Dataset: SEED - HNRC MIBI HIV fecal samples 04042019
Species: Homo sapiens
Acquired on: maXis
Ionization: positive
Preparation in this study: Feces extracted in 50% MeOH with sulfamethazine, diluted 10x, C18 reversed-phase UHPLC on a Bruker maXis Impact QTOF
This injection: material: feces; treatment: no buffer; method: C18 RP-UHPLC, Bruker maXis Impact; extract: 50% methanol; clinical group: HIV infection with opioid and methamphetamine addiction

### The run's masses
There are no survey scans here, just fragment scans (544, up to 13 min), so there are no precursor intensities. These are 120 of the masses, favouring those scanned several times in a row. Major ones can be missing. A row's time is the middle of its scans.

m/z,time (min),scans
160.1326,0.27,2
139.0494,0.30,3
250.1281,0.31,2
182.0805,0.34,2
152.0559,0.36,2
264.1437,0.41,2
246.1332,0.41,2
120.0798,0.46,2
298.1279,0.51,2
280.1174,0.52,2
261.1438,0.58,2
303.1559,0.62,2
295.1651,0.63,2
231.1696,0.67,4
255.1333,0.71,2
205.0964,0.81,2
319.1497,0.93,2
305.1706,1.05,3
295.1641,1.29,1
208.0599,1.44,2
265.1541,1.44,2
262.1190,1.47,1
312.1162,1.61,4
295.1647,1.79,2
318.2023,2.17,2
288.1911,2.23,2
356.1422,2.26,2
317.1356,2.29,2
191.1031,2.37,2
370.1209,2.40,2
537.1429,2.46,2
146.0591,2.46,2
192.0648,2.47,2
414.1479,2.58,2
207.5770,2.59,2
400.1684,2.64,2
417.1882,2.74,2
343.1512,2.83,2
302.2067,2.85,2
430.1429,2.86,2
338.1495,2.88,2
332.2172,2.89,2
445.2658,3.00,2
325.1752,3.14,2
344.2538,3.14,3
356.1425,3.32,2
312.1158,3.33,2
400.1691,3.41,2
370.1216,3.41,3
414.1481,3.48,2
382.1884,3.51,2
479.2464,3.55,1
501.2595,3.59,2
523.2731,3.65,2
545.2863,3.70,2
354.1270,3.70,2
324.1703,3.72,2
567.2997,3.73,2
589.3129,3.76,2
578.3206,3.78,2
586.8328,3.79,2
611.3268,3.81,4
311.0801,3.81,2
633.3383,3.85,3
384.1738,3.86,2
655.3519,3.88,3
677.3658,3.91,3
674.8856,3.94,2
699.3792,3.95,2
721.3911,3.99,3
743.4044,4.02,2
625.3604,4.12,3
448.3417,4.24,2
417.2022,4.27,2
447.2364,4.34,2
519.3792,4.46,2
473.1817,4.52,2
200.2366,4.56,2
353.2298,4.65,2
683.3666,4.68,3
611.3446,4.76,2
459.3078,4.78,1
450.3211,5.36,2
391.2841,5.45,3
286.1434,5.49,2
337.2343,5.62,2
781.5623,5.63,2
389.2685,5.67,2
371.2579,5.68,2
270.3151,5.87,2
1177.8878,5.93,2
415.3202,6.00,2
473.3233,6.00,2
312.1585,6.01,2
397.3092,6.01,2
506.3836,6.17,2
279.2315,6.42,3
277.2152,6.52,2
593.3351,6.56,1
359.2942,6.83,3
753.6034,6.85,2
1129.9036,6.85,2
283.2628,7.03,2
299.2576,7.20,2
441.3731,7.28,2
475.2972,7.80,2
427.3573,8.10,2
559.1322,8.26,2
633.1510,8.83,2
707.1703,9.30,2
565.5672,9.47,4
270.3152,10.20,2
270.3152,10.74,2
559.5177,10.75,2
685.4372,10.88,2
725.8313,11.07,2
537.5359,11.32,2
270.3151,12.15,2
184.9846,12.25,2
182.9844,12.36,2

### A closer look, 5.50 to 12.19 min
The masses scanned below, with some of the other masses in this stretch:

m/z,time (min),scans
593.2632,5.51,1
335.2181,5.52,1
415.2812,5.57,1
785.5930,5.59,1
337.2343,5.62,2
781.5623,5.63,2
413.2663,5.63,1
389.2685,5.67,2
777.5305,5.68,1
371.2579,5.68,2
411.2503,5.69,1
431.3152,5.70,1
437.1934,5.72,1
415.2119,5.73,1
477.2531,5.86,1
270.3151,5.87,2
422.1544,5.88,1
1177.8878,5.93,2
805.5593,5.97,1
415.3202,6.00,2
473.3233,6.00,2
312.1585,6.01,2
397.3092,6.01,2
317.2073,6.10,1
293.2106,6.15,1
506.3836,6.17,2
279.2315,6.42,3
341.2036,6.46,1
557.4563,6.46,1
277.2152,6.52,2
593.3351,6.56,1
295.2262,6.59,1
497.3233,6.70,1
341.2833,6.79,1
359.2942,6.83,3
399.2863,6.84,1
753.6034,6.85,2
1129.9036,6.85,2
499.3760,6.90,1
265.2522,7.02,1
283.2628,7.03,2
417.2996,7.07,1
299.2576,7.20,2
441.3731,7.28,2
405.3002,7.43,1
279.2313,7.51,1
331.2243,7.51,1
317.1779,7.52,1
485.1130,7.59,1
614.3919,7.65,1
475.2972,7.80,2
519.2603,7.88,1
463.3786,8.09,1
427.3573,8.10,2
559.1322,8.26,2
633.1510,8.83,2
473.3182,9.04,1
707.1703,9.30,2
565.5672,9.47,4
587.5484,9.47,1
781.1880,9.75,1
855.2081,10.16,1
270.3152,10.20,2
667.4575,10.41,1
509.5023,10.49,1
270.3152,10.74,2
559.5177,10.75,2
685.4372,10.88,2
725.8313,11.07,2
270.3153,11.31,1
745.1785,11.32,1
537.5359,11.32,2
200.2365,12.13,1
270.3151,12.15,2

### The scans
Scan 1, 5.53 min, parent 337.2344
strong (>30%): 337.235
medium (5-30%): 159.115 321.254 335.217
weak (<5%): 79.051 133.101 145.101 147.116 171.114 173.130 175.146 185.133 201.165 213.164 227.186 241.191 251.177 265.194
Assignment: By mass alone: 159.115 C12H15+, 133.101 C10H13+.

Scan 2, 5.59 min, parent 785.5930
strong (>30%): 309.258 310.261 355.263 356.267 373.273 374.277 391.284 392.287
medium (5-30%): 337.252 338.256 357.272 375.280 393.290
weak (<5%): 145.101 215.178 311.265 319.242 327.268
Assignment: Composition C48H81O8+; not identified further. A better scan would help confirm this.

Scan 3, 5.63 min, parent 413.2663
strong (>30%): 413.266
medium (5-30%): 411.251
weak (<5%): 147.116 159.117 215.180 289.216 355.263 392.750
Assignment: Composition C24H38NaO4+; not identified further. A better scan would help confirm this.

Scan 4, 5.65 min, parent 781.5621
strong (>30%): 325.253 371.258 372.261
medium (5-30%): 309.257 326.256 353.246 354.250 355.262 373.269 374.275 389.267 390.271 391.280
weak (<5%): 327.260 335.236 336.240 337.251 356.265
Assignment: Tentative composition C48H77O8+. A better scan would help confirm this.

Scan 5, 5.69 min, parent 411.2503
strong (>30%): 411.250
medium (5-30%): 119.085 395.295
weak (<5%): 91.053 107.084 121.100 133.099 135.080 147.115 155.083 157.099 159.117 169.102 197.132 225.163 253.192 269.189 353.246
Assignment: Likely formula C24H36O4 ([M+Na]+, ion C24H36NaO4+). A better scan would help confirm this. Estimated probability 0.80.
Peak assignments: 91.053 C7H7+; 107.084 C8H11+; 119.085 C9H11+; 121.100 C9H13+; 135.080 C9H11O+; 147.115 C11H15+; 225.163 C17H21+; 253.192 C19H25+; 269.189 C19H25O+; 353.246 C24H33O2+; 411.250 C24H36NaO4+ precursor
Ranked candidates for C24H36O4 [M+Na]+: 3,12-Diketocholanic acid, CC(CCC(=O)O)C1CCC2C3CCC4CC(=O)CCC4(C)C3CC(=O)C12C, p=32%; 7alpha-hydroxy-3-oxochol-4-en-24-oate, CC(CCC(=O)O)C1CCC2C3C(O)CC4=CC(=O)CCC4(C)C3CCC12C, p=13%; 3,6-Diketocholanic acid, CC(CCC(=O)O)C1CCC2C3CC(=O)C4CC(=O)CCC4(C)C3CCC12C, p=7%; CC(CCC(=O)O)C1CC(=O)C2=C3CCC4CC(O)CCC4(C)C3CCC21C, p=4%; not listed, p=44%

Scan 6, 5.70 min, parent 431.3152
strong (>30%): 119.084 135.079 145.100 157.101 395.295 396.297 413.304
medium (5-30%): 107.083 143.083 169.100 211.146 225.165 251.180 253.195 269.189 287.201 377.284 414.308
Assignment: Composition C27H43O4+; not identified further. Estimated probability 1.00.
Peak assignments: 119.084 C9H11+; 135.079 C9H11O+; 145.100 C11H13+; 157.101 C12H13+; 169.100 C13H13+; 211.146 C16H19+; 269.189 C19H25O+; 413.304 C27H41O3+; 414.308 C27H42O3+•
Ranked candidates: CC(CCCC(C)C1CCC2C3C(O)CC4CC(O)C(O)CC4(C)C3CC(O)C12C)C(=O)O as [M+H-2H2O]+, p=13%; CC1=C(CCC(C)CO)OC2CC3C4CCC5CC(O)CCC5(C)C4CC(=O)C3(C)C12 as [M+H]+, p=5%; not listed, p=82%

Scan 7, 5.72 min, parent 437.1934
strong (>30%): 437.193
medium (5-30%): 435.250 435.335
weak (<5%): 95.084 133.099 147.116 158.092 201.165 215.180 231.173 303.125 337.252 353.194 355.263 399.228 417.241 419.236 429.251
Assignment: Tentative composition C24H30NaO6+. A better scan would help confirm this.

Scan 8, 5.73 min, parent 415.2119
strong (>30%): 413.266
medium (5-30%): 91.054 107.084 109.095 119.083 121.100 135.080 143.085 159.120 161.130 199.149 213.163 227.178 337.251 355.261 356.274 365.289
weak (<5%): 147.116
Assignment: Tentative composition C24H31O6+. A better scan would help confirm this. Some main peaks are unassigned, so the spectrum may be mixed.

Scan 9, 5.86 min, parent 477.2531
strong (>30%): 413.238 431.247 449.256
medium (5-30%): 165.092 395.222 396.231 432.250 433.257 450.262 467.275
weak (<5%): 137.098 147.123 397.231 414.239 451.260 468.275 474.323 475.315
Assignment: Precursor loses CO to 449.256, CH2O2 to 431.247.

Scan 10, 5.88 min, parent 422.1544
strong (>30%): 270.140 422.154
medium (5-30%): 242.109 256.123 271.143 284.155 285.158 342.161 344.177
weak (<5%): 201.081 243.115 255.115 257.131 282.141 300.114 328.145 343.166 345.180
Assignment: [M+H]+ of C20H24FN3O4S; a weak lead is CC(C)c1nc(N(C)S(C)(=O)=O)nc(-c2ccc(F)cc2)c1C=CC1OCCO1 or something close to it. Estimated probability 0.52.
Peak assignments: 256.123 C15H15FN3+; 284.155 C19H21FO+•; 422.154 C20H25FN3O4S+ precursor

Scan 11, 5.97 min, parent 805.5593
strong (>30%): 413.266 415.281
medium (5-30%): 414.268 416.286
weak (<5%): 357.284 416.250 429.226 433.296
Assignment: [M+Na]+ of C48H78O8; a weak lead is CC(CCC(=O)O)C1CCC2C3C(O)CC4CC(OC(=O)CCC(C)C5CCC6C7C(O)CC8CC(O)CCC8(C)C7CC(O)C56C)CCC4(C)C3CCC12C or something close to it. Another ion of the same compound would help confirm this. Estimated probability 0.50.
Peak assignments: 413.266 C26H37O4+

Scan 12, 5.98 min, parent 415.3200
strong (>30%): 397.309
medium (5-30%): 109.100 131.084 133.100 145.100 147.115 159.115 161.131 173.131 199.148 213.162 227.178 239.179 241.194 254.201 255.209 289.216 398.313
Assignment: Putatively trihydroxycholestanoic acid (C27H46O5, [M+H-2H2O]+): CC(CCCC(C)C1CCC2C3C(O)CC4CC(O)CCC4(C)C3CC(O)C12C)C(=O)O.
Peak assignments: 109.100 C8H13+; 131.084 C10H11+; 133.100 C10H13+; 145.100 C11H13+; 147.115 C11H15+; 159.115 C12H15+; 161.131 C12H17+; 173.131 C13H17+; 213.162 C16H21+; 227.178 C17H23+; 241.194 C18H25+; 254.201 C19H26+•; 255.209 C19H27+; 397.309 C27H41O2+

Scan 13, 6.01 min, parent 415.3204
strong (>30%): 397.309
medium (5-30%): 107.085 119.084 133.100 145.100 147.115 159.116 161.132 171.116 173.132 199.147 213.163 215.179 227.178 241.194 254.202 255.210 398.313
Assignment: Level 2: trihydroxycholestanoic acid | C27H46O5 | [M+H-2H2O]+ | CC(CCCC(C)C1CCC2C3C(O)CC4CC(O)CCC4(C)C3CC(O)C12C)C(=O)O.
Peak assignments: 107.085 C8H11+; 119.084 C9H11+; 133.100 C10H13+; 145.100 C11H13+; 147.115 C11H15+; 159.116 C12H15+; 161.132 C12H17+; 171.116 C13H15+; 173.132 C13H17+; 199.147 C15H19+; 213.163 C16H21+; 227.178 C17H23+; 241.194 C18H25+; 255.210 C19H27+; 397.309 C27H41O2+

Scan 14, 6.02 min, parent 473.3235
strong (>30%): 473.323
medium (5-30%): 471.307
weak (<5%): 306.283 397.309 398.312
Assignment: Composition C27H46NaO5+; not identified further. A better scan would help confirm this.

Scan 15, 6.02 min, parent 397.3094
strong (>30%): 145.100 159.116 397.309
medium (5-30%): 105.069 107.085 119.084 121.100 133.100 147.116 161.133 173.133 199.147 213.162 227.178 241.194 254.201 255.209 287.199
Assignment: Composition C27H41O2+; not identified further. Estimated probability 0.99.
Peak assignments: 105.069 C8H9+; 107.085 C8H11+; 119.084 C9H11+; 121.100 C9H13+; 133.100 C10H13+; 145.100 C11H13+; 147.116 C11H15+; 159.116 C12H15+; 199.147 C15H19+; 213.162 C16H21+; 227.178 C17H23+; 241.194 C18H25+; 254.201 C19H26+•; 255.209 C19H27+; 287.199 C19H27O2+; 397.309 C27H41O2+ precursor

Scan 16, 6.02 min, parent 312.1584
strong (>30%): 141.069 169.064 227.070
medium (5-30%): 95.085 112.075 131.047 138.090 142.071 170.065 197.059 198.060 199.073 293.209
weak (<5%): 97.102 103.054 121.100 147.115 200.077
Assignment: Composition C19H22NO3+; not identified further. Estimated probability 1.00.
Peak assignments: 95.085 C7H11+; 112.075 C6H10NO+; 121.100 C9H13+; 131.047 C9H7O+; 138.090 C8H12NO+; 141.069 C11H9+; 147.115 C11H15+; 169.064 C12H9O+; 197.059 C13H9O2+

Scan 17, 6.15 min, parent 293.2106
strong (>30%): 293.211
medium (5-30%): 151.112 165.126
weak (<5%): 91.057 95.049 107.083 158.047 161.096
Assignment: Tentative composition C18H29O3+.

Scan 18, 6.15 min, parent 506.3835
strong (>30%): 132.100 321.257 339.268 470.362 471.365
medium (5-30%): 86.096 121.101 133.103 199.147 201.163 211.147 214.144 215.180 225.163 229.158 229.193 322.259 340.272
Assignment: Composition C30H52NO5+; not identified further.

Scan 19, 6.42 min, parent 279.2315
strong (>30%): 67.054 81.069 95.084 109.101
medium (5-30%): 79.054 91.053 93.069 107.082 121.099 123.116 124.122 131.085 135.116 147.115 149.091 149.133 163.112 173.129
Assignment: Composition C18H31O2+; not identified further. Estimated probability 1.00. Class: Fatty Acyls.
Peak assignments: 67.054 C5H7+; 79.054 C6H7+; 81.069 C6H9+; 91.053 C7H7+; 93.069 C7H9+; 95.084 C7H11+; 109.101 C8H13+; 123.116 C9H15+; 131.085 C10H11+; 135.116 C10H15+; 147.115 C11H15+

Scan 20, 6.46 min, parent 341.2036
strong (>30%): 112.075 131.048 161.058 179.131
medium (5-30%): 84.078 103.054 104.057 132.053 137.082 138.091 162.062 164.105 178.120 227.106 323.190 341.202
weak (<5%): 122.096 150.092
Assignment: By mass alone: 138.091 C8H12NO+, 112.075 C6H10NO+, 103.054 C8H7+.

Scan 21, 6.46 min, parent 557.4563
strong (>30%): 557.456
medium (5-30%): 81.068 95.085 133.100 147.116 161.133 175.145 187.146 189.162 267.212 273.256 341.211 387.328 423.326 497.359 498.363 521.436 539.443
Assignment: Composition C36H61O4+; not identified further.

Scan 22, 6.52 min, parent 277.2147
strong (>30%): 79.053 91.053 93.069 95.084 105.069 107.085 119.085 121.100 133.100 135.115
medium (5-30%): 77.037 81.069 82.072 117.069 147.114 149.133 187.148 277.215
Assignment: Composition C18H29O2+; not identified further. Estimated probability 1.00.
Peak assignments: 77.037 C6H5+; 79.053 C6H7+; 81.069 C6H9+; 91.053 C7H7+; 93.069 C7H9+; 95.084 C7H11+; 105.069 C8H9+; 107.085 C8H11+; 117.069 C9H9+; 119.085 C9H11+; 121.100 C9H13+; 133.100 C10H13+; 187.148 C14H19+; 277.215 C18H29O2+ precursor

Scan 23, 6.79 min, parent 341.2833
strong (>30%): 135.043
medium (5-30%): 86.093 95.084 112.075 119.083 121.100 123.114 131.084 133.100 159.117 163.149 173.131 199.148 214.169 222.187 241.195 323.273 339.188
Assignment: Composition C24H37O+; not identified further. Another ion of the same compound would help confirm this. Some main peaks are unassigned, so the spectrum may be mixed.

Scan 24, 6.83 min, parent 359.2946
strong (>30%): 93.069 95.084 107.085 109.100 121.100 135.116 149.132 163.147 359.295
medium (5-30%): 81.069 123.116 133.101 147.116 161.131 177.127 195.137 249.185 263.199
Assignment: Composition C24H39O2+; not identified further. Estimated probability 1.00. Class: Steroids and steroid derivatives.
Peak assignments: 81.069 C6H9+; 93.069 C7H9+; 95.084 C7H11+; 107.085 C8H11+; 109.100 C8H13+; 121.100 C9H13+; 123.116 C9H15+; 133.101 C10H13+; 135.116 C10H15+; 147.116 C11H15+; 149.132 C11H17+; 161.131 C12H17+; 163.147 C12H19+; 177.127 C12H17O+; 195.137 C12H19O2+; 263.199 C17H27O2+; 359.295 C24H39O2+ precursor

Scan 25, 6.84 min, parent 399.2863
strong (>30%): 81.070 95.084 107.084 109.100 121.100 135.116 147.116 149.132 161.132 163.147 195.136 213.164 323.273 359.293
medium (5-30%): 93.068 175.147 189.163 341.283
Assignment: Putatively Lithocholic acid (C24H40O3, [M+Na]+): CC(CCC(=O)O)C1CCC2C3CCC4CC(O)CCC4(C)C3CCC12C.
Peak assignments: 95.084 C7H11+; 107.084 C8H11+; 109.100 C8H13+; 121.100 C9H13+; 135.116 C10H15+; 147.116 C11H15+; 149.132 C11H17+; 161.132 C12H17+; 163.147 C12H19+; 175.147 C13H19+; 189.163 C14H21+; 195.136 C12H19O2+; 323.273 C24H35+; 341.283 C24H37O+; 359.293 C24H39O2+

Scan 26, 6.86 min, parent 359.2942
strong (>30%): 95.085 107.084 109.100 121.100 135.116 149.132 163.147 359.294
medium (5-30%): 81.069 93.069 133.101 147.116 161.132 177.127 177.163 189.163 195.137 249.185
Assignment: Comes out with scan 25, and the two masses fit one molecule, C24H40O3, as [M+Na]+ there and [M+H-H2O]+ here. So this ion is probably C24H39O2+.
Peak assignments: 81.069 C6H9+; 93.069 C7H9+; 95.085 C7H11+; 107.084 C8H11+; 109.100 C8H13+; 121.100 C9H13+; 133.101 C10H13+; 135.116 C10H15+; 147.116 C11H15+; 149.132 C11H17+; 161.132 C12H17+; 163.147 C12H19+; 177.127 C12H17O+; 177.163 C13H21+; 189.163 C14H21+; 195.137 C12H19O2+; 359.294 C24H39O2+ precursor

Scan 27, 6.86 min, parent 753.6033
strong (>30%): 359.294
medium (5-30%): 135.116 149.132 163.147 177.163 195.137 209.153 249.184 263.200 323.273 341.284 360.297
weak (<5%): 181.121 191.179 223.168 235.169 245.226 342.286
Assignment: Composition C48H81O6+; not identified further.

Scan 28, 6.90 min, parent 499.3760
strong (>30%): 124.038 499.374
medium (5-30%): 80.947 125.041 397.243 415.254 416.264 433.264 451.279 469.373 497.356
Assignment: Tentative composition C30H52NaO4+. A better scan would help confirm this. Some main peaks are unassigned, so the spectrum may be mixed.

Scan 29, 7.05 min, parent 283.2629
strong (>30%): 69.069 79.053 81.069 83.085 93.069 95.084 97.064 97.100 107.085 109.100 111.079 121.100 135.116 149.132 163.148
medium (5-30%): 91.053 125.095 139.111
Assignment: Composition C18H35O2+; not identified further. Estimated probability 1.00.
Peak assignments: 69.069 C5H9+; 79.053 C6H7+; 81.069 C6H9+; 83.085 C6H11+; 91.053 C7H7+; 93.069 C7H9+; 95.084 C7H11+; 97.064 C6H9O+; 97.100 C7H13+; 107.085 C8H11+; 109.100 C8H13+; 111.079 C7H11O+; 121.100 C9H13+; 125.095 C8H13O+; 135.116 C10H15+; 139.111 C9H15O+; 149.132 C11H17+

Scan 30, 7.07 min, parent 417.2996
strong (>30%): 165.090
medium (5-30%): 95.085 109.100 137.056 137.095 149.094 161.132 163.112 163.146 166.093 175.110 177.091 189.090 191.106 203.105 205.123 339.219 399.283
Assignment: Likely formula C26H40O4 ([M+H]+, ion C26H41O4+). A better scan would help confirm this. Estimated probability 0.81.
Peak assignments: 95.085 C7H11+; 109.100 C8H13+; 137.095 C9H13O+; 149.094 C10H13O+; 161.132 C12H17+; 163.146 C12H19+; 165.090 C10H13O2+; 175.110 C12H15O+; 189.090 C12H13O2+; 203.105 C13H15O2+
Ranked candidates for C26H40O4 [M+H]+: CC(=CCCCCC(C)C(=O)O)CCCC1(C)CCc2c(C)c(O)c(C)c(C)c2O1, p=7%; CC(=CCCC(C)CCCC1(C)CCc2c(C)c(O)c(C)c(C)c2O1)CCC(=O)O (in silico), p=5%; not listed, p=88%

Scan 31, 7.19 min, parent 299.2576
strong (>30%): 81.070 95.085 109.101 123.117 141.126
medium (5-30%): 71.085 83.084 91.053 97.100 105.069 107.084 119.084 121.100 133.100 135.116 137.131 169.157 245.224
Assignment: Composition C18H35O3+; not identified further. Estimated probability 1.00. Class: Fatty Acyls.
Peak assignments: 71.085 C5H11+; 81.070 C6H9+; 83.084 C6H11+; 91.053 C7H7+; 95.085 C7H11+; 97.100 C7H13+; 105.069 C8H9+; 107.084 C8H11+; 109.101 C8H13+; 119.084 C9H11+; 121.100 C9H13+; 123.117 C9H15+; 133.100 C10H13+; 135.116 C10H15+; 137.131 C10H17+; 141.126 C9H17O+; 169.157 C11H21O+; 245.224 C18H29+

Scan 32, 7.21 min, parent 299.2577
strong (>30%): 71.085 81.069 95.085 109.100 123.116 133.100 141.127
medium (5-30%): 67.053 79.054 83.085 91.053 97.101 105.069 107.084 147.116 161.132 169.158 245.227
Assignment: Tentatively 10-Oxooctadecanoic acid, CCCCCCCCC(=O)CCCCCCCCC(=O)O (C18H34O3, [M+H]+). Estimated probability 0.65. Class: Fatty Acyls.
Peak assignments: 67.053 C5H7+; 71.085 C5H11+; 79.054 C6H7+; 81.069 C6H9+; 83.085 C6H11+; 91.053 C7H7+; 95.085 C7H11+; 97.101 C7H13+; 105.069 C8H9+; 107.084 C8H11+; 109.100 C8H13+; 123.116 C9H15+; 133.100 C10H13+; 141.127 C9H17O+; 147.116 C11H15+; 161.132 C12H17+; 169.158 C11H21O+
Ranked candidates for C18H34O3 [M+H]+: 10-Oxooctadecanoic acid, CCCCCCCCC(=O)CCCCCCCCC(=O)O, p=65%; not listed, p=35%

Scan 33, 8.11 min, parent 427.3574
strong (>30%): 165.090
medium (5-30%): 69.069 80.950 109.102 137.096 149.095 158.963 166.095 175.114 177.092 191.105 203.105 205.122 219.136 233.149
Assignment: Composition C29H47O2+; not identified further. Estimated probability 0.94. Class: Prenol lipids.
Peak assignments: 69.069 C5H9+; 137.096 C9H13O+; 149.095 C10H13O+; 165.090 C10H13O2+; 191.105 C12H15O2+; 203.105 C13H15O2+; 205.122 C13H17O2+; 219.136 C14H19O2+
Ranked candidates for C29H46O2 [M+H]+: CC(C)=CCCC(C)=CCCC(C)CCCC1(C)CCc2c(C)c(O)c(C)c(C)c2O1, p=48%; not listed, p=52%

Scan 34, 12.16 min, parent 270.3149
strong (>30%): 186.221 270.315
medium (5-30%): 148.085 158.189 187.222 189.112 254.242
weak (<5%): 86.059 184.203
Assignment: Composition C18H40N+; not identified further. Estimated probability 0.99.
Peak assignments: 158.189 C10H24N+; 186.221 C12H28N+; 270.315 C18H40N+ precursor

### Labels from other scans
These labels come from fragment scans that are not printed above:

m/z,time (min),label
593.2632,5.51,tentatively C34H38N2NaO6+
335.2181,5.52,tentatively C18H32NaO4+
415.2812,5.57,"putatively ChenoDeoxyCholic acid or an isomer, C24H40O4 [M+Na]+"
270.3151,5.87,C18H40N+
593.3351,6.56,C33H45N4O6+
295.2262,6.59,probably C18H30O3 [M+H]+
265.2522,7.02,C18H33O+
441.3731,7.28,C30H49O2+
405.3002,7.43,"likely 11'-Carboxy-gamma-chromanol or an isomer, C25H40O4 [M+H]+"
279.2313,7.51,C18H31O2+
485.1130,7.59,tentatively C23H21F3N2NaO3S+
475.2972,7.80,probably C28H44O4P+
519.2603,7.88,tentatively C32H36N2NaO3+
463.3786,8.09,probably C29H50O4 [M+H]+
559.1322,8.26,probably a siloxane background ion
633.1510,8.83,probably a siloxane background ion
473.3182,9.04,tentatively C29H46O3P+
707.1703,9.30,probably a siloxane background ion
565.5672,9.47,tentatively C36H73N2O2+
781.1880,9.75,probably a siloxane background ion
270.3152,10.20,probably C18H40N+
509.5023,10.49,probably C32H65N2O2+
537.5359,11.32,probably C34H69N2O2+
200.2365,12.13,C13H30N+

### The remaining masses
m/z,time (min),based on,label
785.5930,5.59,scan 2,probably C48H81O8+
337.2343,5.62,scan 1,not assigned
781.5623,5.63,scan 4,tentatively C48H77O8+
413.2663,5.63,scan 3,probably C24H38NaO4+
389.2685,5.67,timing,probably [M+H]+ of the molecule that gives 411.2503 (C24H36O4)
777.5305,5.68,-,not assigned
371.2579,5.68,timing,probably [M+H-H2O]+ of the molecule that gives 411.2503 (C24H36O4)
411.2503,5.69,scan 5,probably C24H36O4 [M+Na]+
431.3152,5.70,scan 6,C27H43O4+
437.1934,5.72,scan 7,tentatively C24H30NaO6+
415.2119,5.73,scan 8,tentatively C24H31O6+ (the spectrum may be mixed)
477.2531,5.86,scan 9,not assigned
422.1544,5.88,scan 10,"tentatively CC(C)c1nc(N(C)S(C)(=O)=O)nc(-c2ccc(F)cc2)c1C=CC1OCCO1 or an isomer, C20H24FN3O4S [M+H]+"
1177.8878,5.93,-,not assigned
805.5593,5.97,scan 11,"tentatively CC(CCC(=O)O)C1CCC2C3C(O)CC4CC(OC(=O)CCC(C)C5CCC6C7C(O)CC8CC(O)CCC8(C)C7CC(O)C56C)CCC4(C)C3CCC12C or an isomer, C48H78O8 [M+Na]+"
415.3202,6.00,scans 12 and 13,"putatively trihydroxycholestanoic acid, C27H46O5 [M+H-2H2O]+"
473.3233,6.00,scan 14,probably C27H46NaO5+
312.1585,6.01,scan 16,C19H22NO3+
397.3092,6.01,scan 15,C27H41O2+
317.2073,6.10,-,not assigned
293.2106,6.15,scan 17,tentatively C18H29O3+
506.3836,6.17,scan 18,probably C30H52NO5+
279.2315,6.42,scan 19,C18H31O2+
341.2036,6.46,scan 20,not assigned
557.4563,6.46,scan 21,probably C36H61O4+
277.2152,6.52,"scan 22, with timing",probably [M+H-H2O]+ of the molecule that gives 295.2262 (C18H30O3)
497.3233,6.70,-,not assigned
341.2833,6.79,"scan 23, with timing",probably [M+H-2H2O]+ of the molecule that gives 399.2863 (putatively Lithocholic acid)
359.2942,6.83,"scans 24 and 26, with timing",probably [M+H-H2O]+ of the molecule that gives 399.2863 (putatively Lithocholic acid)
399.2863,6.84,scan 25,"putatively Lithocholic acid, C24H40O3 [M+Na]+"
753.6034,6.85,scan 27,probably C48H81O6+
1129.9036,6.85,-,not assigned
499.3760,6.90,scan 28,tentatively C30H52NaO4+ (the spectrum may be mixed)
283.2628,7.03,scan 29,C18H35O2+
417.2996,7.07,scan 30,probably C26H40O4 [M+H]+
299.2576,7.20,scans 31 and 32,"tentatively 10-Oxooctadecanoic acid, C18H34O3 [M+H]+"
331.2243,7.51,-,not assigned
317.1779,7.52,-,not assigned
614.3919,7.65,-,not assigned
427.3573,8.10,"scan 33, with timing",probably [M+H-2H2O]+ of the molecule that gives 463.3786 (C29H50O4)
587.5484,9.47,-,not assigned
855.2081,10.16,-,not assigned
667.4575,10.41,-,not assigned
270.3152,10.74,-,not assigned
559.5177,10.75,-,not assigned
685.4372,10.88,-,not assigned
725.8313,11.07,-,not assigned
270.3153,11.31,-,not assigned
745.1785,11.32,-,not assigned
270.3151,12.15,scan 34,C18H40N+

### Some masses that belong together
- At 5.69 min, 3 masses probably come from one molecule, C24H36O4: 411.2503 [M+Na]+, 389.2685 [M+H]+ and 371.2579 [M+H-H2O]+.
- At 6.59 min, 2 masses probably come from one molecule, C18H30O3: 295.2262 [M+H]+ and 277.2152 [M+H-H2O]+.
- At 6.84 min, 3 masses probably come from one molecule, putatively Lithocholic acid (C24H40O3): 399.2863 [M+Na]+, 359.2942 [M+H-H2O]+ and 341.2833 [M+H-2H2O]+.
- At 8.09 min, 2 masses probably come from one molecule, C29H50O4: 463.3786 [M+H]+ and 427.3573 [M+H-2H2O]+.